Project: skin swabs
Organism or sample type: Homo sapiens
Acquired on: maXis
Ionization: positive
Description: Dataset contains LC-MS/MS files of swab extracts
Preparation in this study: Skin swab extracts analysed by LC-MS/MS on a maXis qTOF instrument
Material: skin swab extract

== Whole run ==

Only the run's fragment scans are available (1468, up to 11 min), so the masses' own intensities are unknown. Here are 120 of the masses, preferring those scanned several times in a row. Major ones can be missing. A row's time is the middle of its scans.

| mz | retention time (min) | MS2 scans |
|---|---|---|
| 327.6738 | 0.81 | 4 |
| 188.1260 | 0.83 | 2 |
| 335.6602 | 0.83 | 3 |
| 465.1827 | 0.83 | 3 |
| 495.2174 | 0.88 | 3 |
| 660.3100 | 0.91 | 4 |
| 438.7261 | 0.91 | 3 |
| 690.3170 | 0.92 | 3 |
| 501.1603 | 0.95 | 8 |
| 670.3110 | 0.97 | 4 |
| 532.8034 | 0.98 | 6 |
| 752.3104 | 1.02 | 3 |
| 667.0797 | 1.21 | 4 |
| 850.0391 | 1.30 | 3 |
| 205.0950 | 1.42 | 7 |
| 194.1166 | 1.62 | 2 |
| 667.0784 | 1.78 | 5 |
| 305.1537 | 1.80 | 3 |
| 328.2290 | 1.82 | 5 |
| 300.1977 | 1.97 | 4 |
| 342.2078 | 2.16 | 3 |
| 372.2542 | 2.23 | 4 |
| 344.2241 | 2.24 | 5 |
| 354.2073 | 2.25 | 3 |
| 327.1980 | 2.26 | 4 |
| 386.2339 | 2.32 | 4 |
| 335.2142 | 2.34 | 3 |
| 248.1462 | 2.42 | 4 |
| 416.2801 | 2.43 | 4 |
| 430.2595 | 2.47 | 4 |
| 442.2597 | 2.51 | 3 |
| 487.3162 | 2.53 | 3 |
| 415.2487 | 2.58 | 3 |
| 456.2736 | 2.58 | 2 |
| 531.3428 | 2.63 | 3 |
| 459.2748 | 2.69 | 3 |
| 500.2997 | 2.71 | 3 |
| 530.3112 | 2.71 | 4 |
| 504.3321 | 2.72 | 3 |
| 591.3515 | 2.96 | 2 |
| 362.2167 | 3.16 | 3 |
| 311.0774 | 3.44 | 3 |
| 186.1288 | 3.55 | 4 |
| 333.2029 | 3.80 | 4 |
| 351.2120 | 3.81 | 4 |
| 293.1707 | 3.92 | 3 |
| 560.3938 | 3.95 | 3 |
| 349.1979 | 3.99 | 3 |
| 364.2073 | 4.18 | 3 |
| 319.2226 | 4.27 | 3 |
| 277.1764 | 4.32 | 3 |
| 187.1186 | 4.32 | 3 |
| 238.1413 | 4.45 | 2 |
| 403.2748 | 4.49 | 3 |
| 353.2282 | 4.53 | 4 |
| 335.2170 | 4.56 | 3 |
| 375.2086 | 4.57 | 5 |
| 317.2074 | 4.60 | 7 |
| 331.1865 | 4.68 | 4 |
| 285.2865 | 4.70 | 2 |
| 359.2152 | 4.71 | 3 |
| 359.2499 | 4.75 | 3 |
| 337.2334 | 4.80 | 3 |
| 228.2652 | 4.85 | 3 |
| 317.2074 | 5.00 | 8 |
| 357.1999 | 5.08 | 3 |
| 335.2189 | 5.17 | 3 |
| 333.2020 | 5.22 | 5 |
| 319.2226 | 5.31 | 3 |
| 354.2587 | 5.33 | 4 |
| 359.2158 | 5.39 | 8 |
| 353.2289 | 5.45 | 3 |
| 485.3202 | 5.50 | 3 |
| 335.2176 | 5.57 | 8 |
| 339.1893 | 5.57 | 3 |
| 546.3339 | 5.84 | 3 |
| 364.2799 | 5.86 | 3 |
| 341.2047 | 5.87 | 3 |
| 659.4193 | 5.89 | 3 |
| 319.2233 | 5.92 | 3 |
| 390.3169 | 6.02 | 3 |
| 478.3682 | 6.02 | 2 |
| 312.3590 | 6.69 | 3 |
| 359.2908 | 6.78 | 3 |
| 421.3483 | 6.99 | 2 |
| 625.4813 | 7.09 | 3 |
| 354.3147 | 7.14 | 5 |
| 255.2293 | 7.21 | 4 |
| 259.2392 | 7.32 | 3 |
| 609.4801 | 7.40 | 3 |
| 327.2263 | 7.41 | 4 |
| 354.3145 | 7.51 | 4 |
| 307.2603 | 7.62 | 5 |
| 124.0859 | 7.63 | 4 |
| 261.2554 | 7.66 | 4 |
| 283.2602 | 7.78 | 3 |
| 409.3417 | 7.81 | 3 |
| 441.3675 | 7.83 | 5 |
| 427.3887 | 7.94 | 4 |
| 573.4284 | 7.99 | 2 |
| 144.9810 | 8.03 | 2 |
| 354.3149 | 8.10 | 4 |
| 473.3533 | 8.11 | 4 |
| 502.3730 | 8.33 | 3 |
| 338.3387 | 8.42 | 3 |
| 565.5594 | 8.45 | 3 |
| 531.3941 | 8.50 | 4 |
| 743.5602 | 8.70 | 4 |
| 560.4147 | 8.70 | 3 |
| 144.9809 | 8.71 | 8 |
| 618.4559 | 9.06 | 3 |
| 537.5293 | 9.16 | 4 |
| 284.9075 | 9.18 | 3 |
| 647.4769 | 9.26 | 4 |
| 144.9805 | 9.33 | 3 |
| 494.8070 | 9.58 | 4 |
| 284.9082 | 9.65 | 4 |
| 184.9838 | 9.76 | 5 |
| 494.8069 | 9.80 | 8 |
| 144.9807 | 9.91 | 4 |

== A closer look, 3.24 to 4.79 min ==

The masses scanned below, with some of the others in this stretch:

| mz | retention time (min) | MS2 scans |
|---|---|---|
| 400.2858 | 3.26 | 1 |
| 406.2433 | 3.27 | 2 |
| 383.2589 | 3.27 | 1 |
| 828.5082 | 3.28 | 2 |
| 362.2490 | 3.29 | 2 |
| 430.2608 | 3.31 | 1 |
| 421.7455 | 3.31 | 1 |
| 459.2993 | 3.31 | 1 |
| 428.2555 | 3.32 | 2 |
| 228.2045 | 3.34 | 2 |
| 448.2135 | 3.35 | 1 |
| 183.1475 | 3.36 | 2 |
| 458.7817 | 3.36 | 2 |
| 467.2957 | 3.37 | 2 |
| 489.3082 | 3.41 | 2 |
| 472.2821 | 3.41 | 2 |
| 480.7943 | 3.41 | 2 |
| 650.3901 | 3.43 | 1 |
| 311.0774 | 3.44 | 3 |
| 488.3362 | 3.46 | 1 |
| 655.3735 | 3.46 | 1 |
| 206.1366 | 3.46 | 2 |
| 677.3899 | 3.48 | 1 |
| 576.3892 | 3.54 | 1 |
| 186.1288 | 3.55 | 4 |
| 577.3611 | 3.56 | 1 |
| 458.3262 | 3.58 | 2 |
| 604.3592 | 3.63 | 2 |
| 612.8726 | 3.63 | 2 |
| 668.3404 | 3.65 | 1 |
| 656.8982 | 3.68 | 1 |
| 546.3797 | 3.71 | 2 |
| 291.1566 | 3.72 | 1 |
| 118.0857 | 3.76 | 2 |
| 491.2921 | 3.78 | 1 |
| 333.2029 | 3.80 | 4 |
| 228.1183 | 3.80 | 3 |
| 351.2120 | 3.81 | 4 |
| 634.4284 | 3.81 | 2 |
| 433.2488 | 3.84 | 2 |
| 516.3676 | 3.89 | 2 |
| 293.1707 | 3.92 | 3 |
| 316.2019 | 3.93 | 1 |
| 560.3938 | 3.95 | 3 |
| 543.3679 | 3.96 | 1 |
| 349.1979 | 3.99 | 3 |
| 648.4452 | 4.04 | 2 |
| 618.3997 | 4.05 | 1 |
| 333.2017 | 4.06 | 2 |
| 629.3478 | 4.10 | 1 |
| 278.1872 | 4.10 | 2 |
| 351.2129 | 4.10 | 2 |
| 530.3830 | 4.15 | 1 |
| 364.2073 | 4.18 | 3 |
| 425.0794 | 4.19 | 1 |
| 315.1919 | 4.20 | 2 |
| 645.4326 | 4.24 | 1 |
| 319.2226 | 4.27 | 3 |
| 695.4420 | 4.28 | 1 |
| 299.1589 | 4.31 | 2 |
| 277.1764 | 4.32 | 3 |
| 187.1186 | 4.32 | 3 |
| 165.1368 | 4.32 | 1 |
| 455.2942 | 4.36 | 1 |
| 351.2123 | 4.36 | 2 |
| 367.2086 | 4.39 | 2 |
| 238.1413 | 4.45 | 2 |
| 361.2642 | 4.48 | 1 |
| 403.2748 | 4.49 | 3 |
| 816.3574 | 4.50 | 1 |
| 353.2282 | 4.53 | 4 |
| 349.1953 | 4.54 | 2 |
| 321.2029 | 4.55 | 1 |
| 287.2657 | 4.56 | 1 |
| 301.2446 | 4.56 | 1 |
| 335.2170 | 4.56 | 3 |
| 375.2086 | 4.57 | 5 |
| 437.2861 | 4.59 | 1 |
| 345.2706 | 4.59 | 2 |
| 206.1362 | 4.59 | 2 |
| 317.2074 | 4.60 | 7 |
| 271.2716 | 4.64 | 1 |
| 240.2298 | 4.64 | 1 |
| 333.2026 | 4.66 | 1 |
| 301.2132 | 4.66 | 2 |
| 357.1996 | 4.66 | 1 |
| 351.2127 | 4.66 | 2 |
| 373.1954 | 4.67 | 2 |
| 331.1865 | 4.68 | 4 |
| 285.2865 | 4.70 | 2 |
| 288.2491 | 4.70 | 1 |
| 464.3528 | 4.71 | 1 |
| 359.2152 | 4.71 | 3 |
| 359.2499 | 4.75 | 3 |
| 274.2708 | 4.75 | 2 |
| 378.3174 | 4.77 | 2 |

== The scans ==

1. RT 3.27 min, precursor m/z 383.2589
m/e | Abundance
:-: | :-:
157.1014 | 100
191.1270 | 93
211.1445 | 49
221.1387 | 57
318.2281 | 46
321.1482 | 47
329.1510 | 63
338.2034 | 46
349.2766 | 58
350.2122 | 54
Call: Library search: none. No formula scored well. Precursor loses C2H7N to 338.2034.

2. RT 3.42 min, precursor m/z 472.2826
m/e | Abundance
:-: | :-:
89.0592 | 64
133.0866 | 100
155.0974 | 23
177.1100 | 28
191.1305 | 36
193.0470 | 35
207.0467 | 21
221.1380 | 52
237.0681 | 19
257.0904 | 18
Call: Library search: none. Ranked ion formulas (unconfirmed): C23H42N3O5S+ 0.14. Fragments with one fitting formula: 89.0592 C4H9O2+.

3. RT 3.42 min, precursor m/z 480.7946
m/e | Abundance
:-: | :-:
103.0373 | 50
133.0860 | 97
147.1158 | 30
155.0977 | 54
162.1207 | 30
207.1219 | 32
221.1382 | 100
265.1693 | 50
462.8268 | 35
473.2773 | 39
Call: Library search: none. No formula scored well. Fragments with one fitting formula: 103.0373 C4H7O3+.

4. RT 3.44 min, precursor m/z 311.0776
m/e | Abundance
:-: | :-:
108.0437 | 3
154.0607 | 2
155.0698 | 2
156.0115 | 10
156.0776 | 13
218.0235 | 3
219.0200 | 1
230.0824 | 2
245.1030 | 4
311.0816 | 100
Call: [M+H]+ of C12H14N4O4S, probably Sulfadimethoxine, COc1cc(NS(=O)(=O)c2ccc(N)cc2)nc(OC)n1. Class: Benzene and substituted derivatives.
Annotated peaks: 311.0816 = precursor; 245.1030 = C12H13N4O2+; 218.0235 = C6H8N3O4S+ (piece *S(=O)(=O)Nc1cc(OC)nc(OC)n1); 156.0776 = C6H10N3O2+ (piece *Nc1cc(OC)nc(OC)n1); 156.0115 = C6H6NO2S+ (piece *S(=O)(=O)c1ccc(N)cc1); 155.0698 = C8H11O3+; 154.0607 = C6H8N3O2+ (piece *Nc1cc(OC)nc(OC)n1); 108.0437 = C6H6NO+
Possible structures for C12H14N4O4S [M+H]+ (probability): 0.77 Sulfadimethoxine, COc1cc(NS(=O)(=O)c2ccc(N)cc2)nc(OC)n1; 0.09 sulphamoprine, COc1cc(OC)nc(NS(=O)(=O)c2ccc(N)cc2)n1; 0.05 Sulfadoxine, COc1ncnc(NS(=O)(=O)c2ccc(N)cc2)c1OC; 0.09 something else

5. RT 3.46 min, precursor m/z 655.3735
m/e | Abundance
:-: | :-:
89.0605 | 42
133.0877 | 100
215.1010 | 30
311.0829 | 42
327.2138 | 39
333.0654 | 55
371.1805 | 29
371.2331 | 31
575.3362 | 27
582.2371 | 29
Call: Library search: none. No formula scored well. Fragments with one fitting formula: 89.0605 C4H9O2+.

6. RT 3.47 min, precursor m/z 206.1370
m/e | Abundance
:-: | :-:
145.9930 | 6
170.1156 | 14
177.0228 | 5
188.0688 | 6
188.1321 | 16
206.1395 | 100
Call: Tentative composition C9H20NO4+.

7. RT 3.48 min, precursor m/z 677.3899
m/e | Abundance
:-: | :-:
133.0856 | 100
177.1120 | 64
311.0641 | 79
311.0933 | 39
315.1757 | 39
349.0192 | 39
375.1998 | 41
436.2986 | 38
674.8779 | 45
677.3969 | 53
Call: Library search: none. Ranked ion formulas (unconfirmed): C37H57O11+ 0.13.

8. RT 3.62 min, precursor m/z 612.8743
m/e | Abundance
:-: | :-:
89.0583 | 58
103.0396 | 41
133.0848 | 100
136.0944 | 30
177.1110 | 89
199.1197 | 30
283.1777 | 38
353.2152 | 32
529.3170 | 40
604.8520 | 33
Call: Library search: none. No formula scored well. Fragments with one fitting formula: 89.0583 C4H9O2+.

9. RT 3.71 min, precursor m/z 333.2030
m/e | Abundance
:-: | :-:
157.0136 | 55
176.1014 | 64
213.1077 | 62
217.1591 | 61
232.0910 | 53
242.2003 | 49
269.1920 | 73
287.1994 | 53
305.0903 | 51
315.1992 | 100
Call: Tentative composition C20H29O4+. A better scan would help confirm this. Much of the strong signal is not assigned to this ion.

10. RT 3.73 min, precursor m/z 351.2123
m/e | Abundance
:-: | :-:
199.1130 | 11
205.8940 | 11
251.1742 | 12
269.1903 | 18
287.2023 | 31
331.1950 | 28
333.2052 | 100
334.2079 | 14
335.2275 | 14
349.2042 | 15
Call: Tentative composition C20H31O5+. A better scan would help confirm this.
Annotated peaks: 333.2052 = C20H29O4+; 287.2023 = C19H27O2+; 269.1903 = C19H25O+

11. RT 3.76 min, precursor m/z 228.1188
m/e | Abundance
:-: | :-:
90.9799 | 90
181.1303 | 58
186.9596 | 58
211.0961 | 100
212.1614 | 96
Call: Tentative composition C9H19NNaO4+. Another ion of the same compound would help confirm this.

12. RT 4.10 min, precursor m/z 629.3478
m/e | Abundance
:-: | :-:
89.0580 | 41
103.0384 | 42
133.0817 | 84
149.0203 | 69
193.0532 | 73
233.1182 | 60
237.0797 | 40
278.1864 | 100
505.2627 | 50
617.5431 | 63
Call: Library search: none. No formula scored well. Fragments with one fitting formula: 103.0384 C4H7O3+, 89.0580 C4H9O2+.

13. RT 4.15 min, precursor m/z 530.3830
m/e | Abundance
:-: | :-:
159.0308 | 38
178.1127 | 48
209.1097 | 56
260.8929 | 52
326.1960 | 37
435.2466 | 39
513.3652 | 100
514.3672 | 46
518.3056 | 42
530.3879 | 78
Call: Tentative composition C32H52NO5+. Much of the strong signal is not assigned to this ion.

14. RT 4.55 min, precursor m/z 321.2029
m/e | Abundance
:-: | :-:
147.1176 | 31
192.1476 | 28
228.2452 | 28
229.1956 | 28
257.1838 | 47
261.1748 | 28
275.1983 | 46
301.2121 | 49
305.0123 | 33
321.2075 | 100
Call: Tentative composition C19H29O4+. A better scan would help confirm this. Much of the strong signal is not assigned to this ion.

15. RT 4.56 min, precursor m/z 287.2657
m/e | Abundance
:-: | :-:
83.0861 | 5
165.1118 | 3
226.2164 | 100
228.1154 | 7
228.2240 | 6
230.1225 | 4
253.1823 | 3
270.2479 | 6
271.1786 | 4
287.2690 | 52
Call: Tentative composition C16H35N2O2+. A better scan would help confirm this.
Annotated peaks: 287.2690 = precursor; 226.2164 = C14H28NO+; 83.0861 = C6H11+

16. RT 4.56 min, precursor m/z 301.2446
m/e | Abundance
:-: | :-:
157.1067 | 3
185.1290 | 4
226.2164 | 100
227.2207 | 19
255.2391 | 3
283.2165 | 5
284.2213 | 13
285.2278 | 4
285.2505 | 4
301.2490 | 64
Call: Likely formula C16H32N2O3 ([M+H]+, ion C16H33N2O3+). Class: Carboxylic acids and derivatives.
Annotated peaks: 301.2490 = precursor; 284.2213 = C16H30NO3+; 226.2164 = C14H28NO+
Possible structures for C16H32N2O3 [M+H]+ (probability): 0.15 2-[2-(dodecanoylamino)ethylamino]acetic acid, CCCCCCCCCCCC(=O)NCCNCC(=O)O; 0.85 something else

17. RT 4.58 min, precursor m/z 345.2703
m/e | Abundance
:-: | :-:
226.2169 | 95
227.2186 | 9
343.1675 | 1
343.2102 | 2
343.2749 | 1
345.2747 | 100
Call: Likely formula C18H36N2O4 ([M+H]+, ion C18H37N2O4+).
Annotated peaks: 345.2747 = precursor; 226.2169 = C14H28NO+
Possible structures for C18H36N2O4 [M+H]+ (probability): 0.49 CCCCCCCCCCCC(=O)NCCN(CCO)CC(=O)O; 0.04 CCCCCCCCCCCC(=O)N(CCO)CCNCC(=O)O; 0.47 something else

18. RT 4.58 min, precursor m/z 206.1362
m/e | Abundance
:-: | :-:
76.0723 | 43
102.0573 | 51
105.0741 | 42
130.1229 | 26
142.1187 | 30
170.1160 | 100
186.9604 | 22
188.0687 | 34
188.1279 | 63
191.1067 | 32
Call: [M+H]+ of C9H19NO4; a weak lead is Dexpanthenol, CC(C)(CO)C(O)C(=O)NCCCO or something close to it.

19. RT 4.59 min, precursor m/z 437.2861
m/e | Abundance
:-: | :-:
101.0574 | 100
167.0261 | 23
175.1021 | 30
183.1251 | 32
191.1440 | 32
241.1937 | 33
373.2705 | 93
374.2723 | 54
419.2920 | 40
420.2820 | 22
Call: Tentative composition C25H41O6+. A better scan would help confirm this. Much of the strong signal is not assigned to this ion.

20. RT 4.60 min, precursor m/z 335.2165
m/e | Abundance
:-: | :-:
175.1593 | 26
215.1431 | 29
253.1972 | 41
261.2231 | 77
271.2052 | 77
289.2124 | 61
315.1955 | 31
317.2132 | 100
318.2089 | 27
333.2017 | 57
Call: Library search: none. No formula scored well. Precursor loses CH2O2 to 289.2124.

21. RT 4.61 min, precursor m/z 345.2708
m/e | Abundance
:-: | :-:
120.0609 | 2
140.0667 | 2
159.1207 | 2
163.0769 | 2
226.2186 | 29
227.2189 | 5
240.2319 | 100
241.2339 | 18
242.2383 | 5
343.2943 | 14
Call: Likely formula C18H36N2O4 ([M+H]+, ion C18H37N2O4+). A better scan would help confirm this.
Annotated peaks: 240.2319 = C15H30NO+; 226.2186 = C14H28NO+
Possible structures for C18H36N2O4 [M+H]+ (probability): 0.35 CCCCCCCCCCCC(=O)NCCN(CCO)CC(=O)O; 0.03 CCCCCCCCCCCC(=O)N(CCO)CCNCC(=O)O; 0.62 something else

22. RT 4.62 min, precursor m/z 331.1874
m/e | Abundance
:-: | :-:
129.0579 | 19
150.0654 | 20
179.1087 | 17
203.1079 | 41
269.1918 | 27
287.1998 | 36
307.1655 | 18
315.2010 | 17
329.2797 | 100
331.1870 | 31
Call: Tentative composition C20H27O4+. A better scan would help confirm this. Much of the strong signal is not assigned to this ion.

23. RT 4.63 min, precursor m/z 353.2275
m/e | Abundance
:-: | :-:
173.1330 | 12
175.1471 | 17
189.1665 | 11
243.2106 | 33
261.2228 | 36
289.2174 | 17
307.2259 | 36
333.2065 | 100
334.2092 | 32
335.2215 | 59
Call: Tentative composition C20H33O5+. A better scan would help confirm this.
Annotated peaks: 335.2215 = C20H31O4+; 307.2259 = C19H31O3+; 289.2174 = C19H29O2+; 261.2228 = C18H29O+; 243.2106 = C18H27+; 175.1471 = C13H19+; 173.1330 = C13H17+

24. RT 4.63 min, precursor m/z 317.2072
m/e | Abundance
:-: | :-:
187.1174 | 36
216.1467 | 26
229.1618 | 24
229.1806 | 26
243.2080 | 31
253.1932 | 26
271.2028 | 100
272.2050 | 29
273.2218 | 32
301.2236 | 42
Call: Composition C20H29O3+; not identified further. A better scan would help confirm this.

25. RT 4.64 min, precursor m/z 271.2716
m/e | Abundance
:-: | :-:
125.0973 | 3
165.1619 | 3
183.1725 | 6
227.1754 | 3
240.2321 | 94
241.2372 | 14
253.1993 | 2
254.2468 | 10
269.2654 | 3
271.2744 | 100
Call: Likely formula C16H34N2O ([M+H]+, ion C16H35N2O+).
Annotated peaks: 271.2744 = precursor; 254.2468 = C16H32NO+; 240.2321 = C15H30NO+; 183.1725 = C12H23O+

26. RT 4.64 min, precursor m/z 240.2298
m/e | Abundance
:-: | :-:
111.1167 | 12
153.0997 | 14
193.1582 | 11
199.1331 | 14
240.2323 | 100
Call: Composition C15H30NO+; not identified further. May be an in-source fragment.

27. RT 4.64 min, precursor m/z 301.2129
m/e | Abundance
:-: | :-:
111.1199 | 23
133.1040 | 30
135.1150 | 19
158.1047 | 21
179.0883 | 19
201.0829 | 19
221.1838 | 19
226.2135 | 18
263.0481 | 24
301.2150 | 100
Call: Tentative composition C20H29O2+. A better scan would help confirm this. Much of the strong signal is not assigned to this ion.

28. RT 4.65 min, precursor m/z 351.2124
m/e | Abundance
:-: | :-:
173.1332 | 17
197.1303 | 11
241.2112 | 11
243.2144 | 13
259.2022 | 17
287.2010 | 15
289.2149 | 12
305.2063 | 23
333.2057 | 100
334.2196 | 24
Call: Composition C20H31O5+; not identified further. A better scan would help confirm this.
Annotated peaks: 333.2057 = C20H29O4+; 289.2149 = C19H29O2+; 287.2010 = C19H27O2+; 173.1332 = C13H17+

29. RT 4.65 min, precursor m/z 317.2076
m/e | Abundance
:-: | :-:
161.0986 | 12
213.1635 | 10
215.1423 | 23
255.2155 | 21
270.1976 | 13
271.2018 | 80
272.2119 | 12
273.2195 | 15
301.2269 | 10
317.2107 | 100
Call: Composition C20H29O3+; not identified further. A better scan would help confirm this.

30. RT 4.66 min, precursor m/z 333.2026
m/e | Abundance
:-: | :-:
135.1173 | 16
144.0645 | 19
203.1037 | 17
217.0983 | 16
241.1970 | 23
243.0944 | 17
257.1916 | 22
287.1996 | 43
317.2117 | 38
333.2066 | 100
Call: Composition C20H29O4+; not identified further. A better scan would help confirm this.

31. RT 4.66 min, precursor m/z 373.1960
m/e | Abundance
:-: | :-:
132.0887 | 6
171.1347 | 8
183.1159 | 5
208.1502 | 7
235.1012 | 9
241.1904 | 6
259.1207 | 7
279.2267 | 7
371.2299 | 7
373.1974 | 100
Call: Composition C20H30NaO5+; not identified further. Another ion of the same compound would help confirm this.

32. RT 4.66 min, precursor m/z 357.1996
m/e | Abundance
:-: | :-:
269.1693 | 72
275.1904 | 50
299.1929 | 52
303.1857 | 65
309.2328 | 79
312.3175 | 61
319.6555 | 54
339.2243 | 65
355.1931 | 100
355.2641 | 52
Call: Tentative composition C20H30NaO4+. Another ion of the same compound would help confirm this. Much of the strong signal is not assigned to this ion.

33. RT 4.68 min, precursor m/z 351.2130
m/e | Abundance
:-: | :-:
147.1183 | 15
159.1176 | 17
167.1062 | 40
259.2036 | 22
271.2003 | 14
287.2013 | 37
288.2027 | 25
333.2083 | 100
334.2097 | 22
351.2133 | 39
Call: Composition C20H31O5+; not identified further. A better scan would help confirm this.
Annotated peaks: 333.2083 = C20H29O4+; 287.2013 = C19H27O2+; 259.2036 = C18H27O+; 167.1062 = C10H15O2+; 159.1176 = C12H15+; 147.1183 = C11H15+

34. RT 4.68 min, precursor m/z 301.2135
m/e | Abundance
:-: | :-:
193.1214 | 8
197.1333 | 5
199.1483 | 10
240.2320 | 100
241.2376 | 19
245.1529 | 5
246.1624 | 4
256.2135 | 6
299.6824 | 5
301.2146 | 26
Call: Tentative composition C20H29O2+. A better scan would help confirm this. Much of the strong signal is not assigned to this ion.

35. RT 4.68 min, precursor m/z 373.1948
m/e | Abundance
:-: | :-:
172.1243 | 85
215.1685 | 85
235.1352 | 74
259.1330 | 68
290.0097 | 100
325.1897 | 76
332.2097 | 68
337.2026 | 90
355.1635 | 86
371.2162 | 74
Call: Tentative composition C20H30NaO5+. Another ion of the same compound would help confirm this.

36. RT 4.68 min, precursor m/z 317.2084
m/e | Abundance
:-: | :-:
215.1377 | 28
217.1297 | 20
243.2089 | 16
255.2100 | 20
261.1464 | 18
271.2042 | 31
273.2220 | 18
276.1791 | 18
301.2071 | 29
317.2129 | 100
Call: Composition C20H29O3+; not identified further. A better scan would help confirm this.

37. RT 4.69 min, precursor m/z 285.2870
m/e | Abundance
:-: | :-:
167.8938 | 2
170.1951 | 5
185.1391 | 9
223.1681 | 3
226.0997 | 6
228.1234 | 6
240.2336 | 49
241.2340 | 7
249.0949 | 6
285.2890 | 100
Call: [M+H]+ of C17H36N2O; probably N-[3-(Dimethylamino)propyl]dodecanamide, CCCCCCCCCCCC(=O)NCCCN(C)C or a near isomer. A better scan would help confirm this.
Annotated peaks: 285.2890 = precursor; 240.2336 = C15H30NO+

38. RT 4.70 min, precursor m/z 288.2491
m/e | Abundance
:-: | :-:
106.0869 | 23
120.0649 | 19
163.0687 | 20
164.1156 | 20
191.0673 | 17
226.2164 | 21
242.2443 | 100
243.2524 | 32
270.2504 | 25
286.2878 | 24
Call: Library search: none. No formula scored well. Precursor loses CH2O2 to 242.2443.

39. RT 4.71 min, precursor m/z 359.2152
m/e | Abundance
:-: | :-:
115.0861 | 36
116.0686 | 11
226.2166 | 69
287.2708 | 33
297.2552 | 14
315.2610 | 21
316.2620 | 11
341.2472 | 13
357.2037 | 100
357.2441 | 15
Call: Tentative composition C20H32NaO4+. A better scan would help confirm this.

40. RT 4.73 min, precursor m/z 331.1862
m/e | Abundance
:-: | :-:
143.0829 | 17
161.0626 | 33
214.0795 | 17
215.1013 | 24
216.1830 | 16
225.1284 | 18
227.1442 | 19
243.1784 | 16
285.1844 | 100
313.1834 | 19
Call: Tentative composition C20H27O4+. A better scan would help confirm this.

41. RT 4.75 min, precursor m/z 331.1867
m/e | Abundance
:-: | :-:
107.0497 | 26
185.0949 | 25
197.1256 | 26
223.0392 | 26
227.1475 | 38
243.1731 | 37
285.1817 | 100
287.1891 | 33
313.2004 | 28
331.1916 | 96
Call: Tentative composition C20H27O4+. A better scan would help confirm this. Much of the strong signal is not assigned to this ion.

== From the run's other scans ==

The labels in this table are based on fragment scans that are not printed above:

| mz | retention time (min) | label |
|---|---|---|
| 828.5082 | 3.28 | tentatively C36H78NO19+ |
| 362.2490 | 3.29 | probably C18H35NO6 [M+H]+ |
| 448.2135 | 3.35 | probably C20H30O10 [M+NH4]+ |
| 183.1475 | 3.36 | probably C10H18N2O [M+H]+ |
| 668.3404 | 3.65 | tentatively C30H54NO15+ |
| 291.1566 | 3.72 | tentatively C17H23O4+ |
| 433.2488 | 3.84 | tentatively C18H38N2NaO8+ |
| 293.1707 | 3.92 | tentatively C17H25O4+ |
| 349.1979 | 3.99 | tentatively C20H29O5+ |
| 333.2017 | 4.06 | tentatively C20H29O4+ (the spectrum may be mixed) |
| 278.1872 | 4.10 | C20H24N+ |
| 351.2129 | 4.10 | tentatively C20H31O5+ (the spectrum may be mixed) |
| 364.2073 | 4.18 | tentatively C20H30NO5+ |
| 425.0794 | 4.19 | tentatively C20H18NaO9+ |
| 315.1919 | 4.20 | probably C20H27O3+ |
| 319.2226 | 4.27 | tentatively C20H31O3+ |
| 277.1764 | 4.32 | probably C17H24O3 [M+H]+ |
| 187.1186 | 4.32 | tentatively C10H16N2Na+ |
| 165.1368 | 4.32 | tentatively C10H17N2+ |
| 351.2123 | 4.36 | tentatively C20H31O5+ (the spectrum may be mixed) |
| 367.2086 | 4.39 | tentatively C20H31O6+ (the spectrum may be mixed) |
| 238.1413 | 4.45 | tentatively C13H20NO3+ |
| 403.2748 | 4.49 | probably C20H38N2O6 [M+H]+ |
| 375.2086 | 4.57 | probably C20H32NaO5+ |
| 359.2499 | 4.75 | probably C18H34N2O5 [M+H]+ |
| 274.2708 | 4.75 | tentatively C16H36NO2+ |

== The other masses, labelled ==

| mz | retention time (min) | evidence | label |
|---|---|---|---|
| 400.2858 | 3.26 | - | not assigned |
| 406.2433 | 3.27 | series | likely a PEG-type polymer or detergent, in a series 44.026 Da apart in neutral mass |
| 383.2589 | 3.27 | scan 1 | not assigned |
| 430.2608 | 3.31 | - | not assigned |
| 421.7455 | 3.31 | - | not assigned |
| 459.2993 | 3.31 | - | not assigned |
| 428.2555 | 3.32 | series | likely a PEG-type polymer or detergent, in a series 44.026 Da apart in neutral mass |
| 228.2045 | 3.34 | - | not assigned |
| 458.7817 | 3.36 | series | likely a PEG-type polymer or detergent, in a series 44.026 Da apart in neutral mass |
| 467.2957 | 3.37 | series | likely a PEG-type polymer or detergent, in a series 44.026 Da apart in neutral mass |
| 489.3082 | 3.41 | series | likely a PEG-type polymer or detergent, in a series 44.026 Da apart in neutral mass |
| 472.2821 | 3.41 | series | likely a PEG-type polymer or detergent, in a series 44.026 Da apart in neutral mass |
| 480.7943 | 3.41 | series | likely a PEG-type polymer or detergent, in a series 44.026 Da apart in neutral mass |
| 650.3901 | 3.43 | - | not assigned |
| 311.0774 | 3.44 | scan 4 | likely Sulfadimethoxine, C12H14N4O4S [M+H]+, often an added standard |
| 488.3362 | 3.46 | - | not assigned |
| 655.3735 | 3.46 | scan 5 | not assigned |
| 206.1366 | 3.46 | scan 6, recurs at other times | tentatively C9H20NO4+ (perhaps background, or a peak's tail) |
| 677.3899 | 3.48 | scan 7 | not assigned |
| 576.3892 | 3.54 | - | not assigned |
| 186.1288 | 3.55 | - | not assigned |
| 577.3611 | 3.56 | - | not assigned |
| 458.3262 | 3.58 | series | likely a PEG-type polymer or detergent, in a series 44.026 Da apart in neutral mass |
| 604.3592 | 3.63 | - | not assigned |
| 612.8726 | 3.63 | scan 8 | not assigned |
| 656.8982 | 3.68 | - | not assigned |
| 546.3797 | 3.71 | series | likely a PEG-type polymer or detergent, in a series 44.026 Da apart in neutral mass |
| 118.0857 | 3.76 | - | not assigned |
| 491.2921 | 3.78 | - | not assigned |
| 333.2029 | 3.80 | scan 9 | tentatively C20H29O4+ (the spectrum may be mixed) |
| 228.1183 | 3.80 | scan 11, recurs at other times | tentatively C9H19NNaO4+ (perhaps background, or a peak's tail) |
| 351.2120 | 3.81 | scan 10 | tentatively C20H31O5+ |
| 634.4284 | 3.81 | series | likely a PEG-type polymer or detergent, in a series 44.026 Da apart in neutral mass |
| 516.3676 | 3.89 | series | likely a PEG-type polymer or detergent, in a series 44.026 Da apart in neutral mass |
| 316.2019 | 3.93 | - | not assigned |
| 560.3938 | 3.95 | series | likely a PEG-type polymer or detergent, in a series 44.026 Da apart in neutral mass |
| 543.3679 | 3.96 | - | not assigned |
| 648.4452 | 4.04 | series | likely a PEG-type polymer or detergent, in a series 44.026 Da apart in neutral mass |
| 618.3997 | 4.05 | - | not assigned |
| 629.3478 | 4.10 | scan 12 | not assigned |
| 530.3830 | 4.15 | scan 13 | tentatively C32H52NO5+ (the spectrum may be mixed), in a PEG-type series, so probably a contaminant |
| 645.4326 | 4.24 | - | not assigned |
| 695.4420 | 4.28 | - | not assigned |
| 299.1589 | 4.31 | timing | probably [M+Na]+ of the molecule that gives 277.1764 (C17H24O3) |
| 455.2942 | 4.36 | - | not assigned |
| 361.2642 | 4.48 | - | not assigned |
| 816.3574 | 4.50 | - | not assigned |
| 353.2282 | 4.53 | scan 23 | tentatively C20H33O5+ |
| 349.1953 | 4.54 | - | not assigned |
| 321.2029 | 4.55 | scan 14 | tentatively C19H29O4+ (the spectrum may be mixed) |
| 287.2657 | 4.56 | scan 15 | tentatively C16H35N2O2+ |
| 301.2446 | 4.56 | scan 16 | probably C16H32N2O3 [M+H]+ |
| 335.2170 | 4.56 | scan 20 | not assigned |
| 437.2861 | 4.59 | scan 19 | tentatively C25H41O6+ (the spectrum may be mixed) |
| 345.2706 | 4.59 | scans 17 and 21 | probably C18H36N2O4 [M+H]+ |
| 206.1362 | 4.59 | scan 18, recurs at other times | tentatively Dexpanthenol or an isomer, C9H19NO4 [M+H]+ (perhaps background, or a peak's tail) |
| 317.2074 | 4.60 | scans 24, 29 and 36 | probably C20H29O3+ |
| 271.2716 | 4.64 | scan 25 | probably C16H34N2O [M+H]+ |
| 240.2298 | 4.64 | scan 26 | probably C15H30NO+ |
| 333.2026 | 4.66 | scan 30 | probably C20H29O4+ |
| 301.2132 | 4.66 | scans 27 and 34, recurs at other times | tentatively C20H29O2+ (the spectrum may be mixed) (perhaps background, or a peak's tail) |
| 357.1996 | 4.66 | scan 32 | tentatively C20H30NaO4+ (the spectrum may be mixed) |
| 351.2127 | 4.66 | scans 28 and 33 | probably C20H31O5+ |
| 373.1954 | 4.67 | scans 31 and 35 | probably C20H30NaO5+ |
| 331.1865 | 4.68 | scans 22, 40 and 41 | tentatively C20H27O4+ (the spectrum may be mixed) |
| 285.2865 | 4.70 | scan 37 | likely N-[3-(Dimethylamino)propyl]dodecanamide or an isomer, C17H36N2O [M+H]+, usually a lab contaminant |
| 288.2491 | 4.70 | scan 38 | not assigned |
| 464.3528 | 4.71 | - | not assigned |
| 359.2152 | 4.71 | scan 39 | tentatively C20H32NaO4+ |
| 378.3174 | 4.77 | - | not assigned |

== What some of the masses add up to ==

- At 4.32 min, 2 masses probably come from one molecule, C17H24O3: 277.1764 [M+H]+ and 299.1589 [M+Na]+.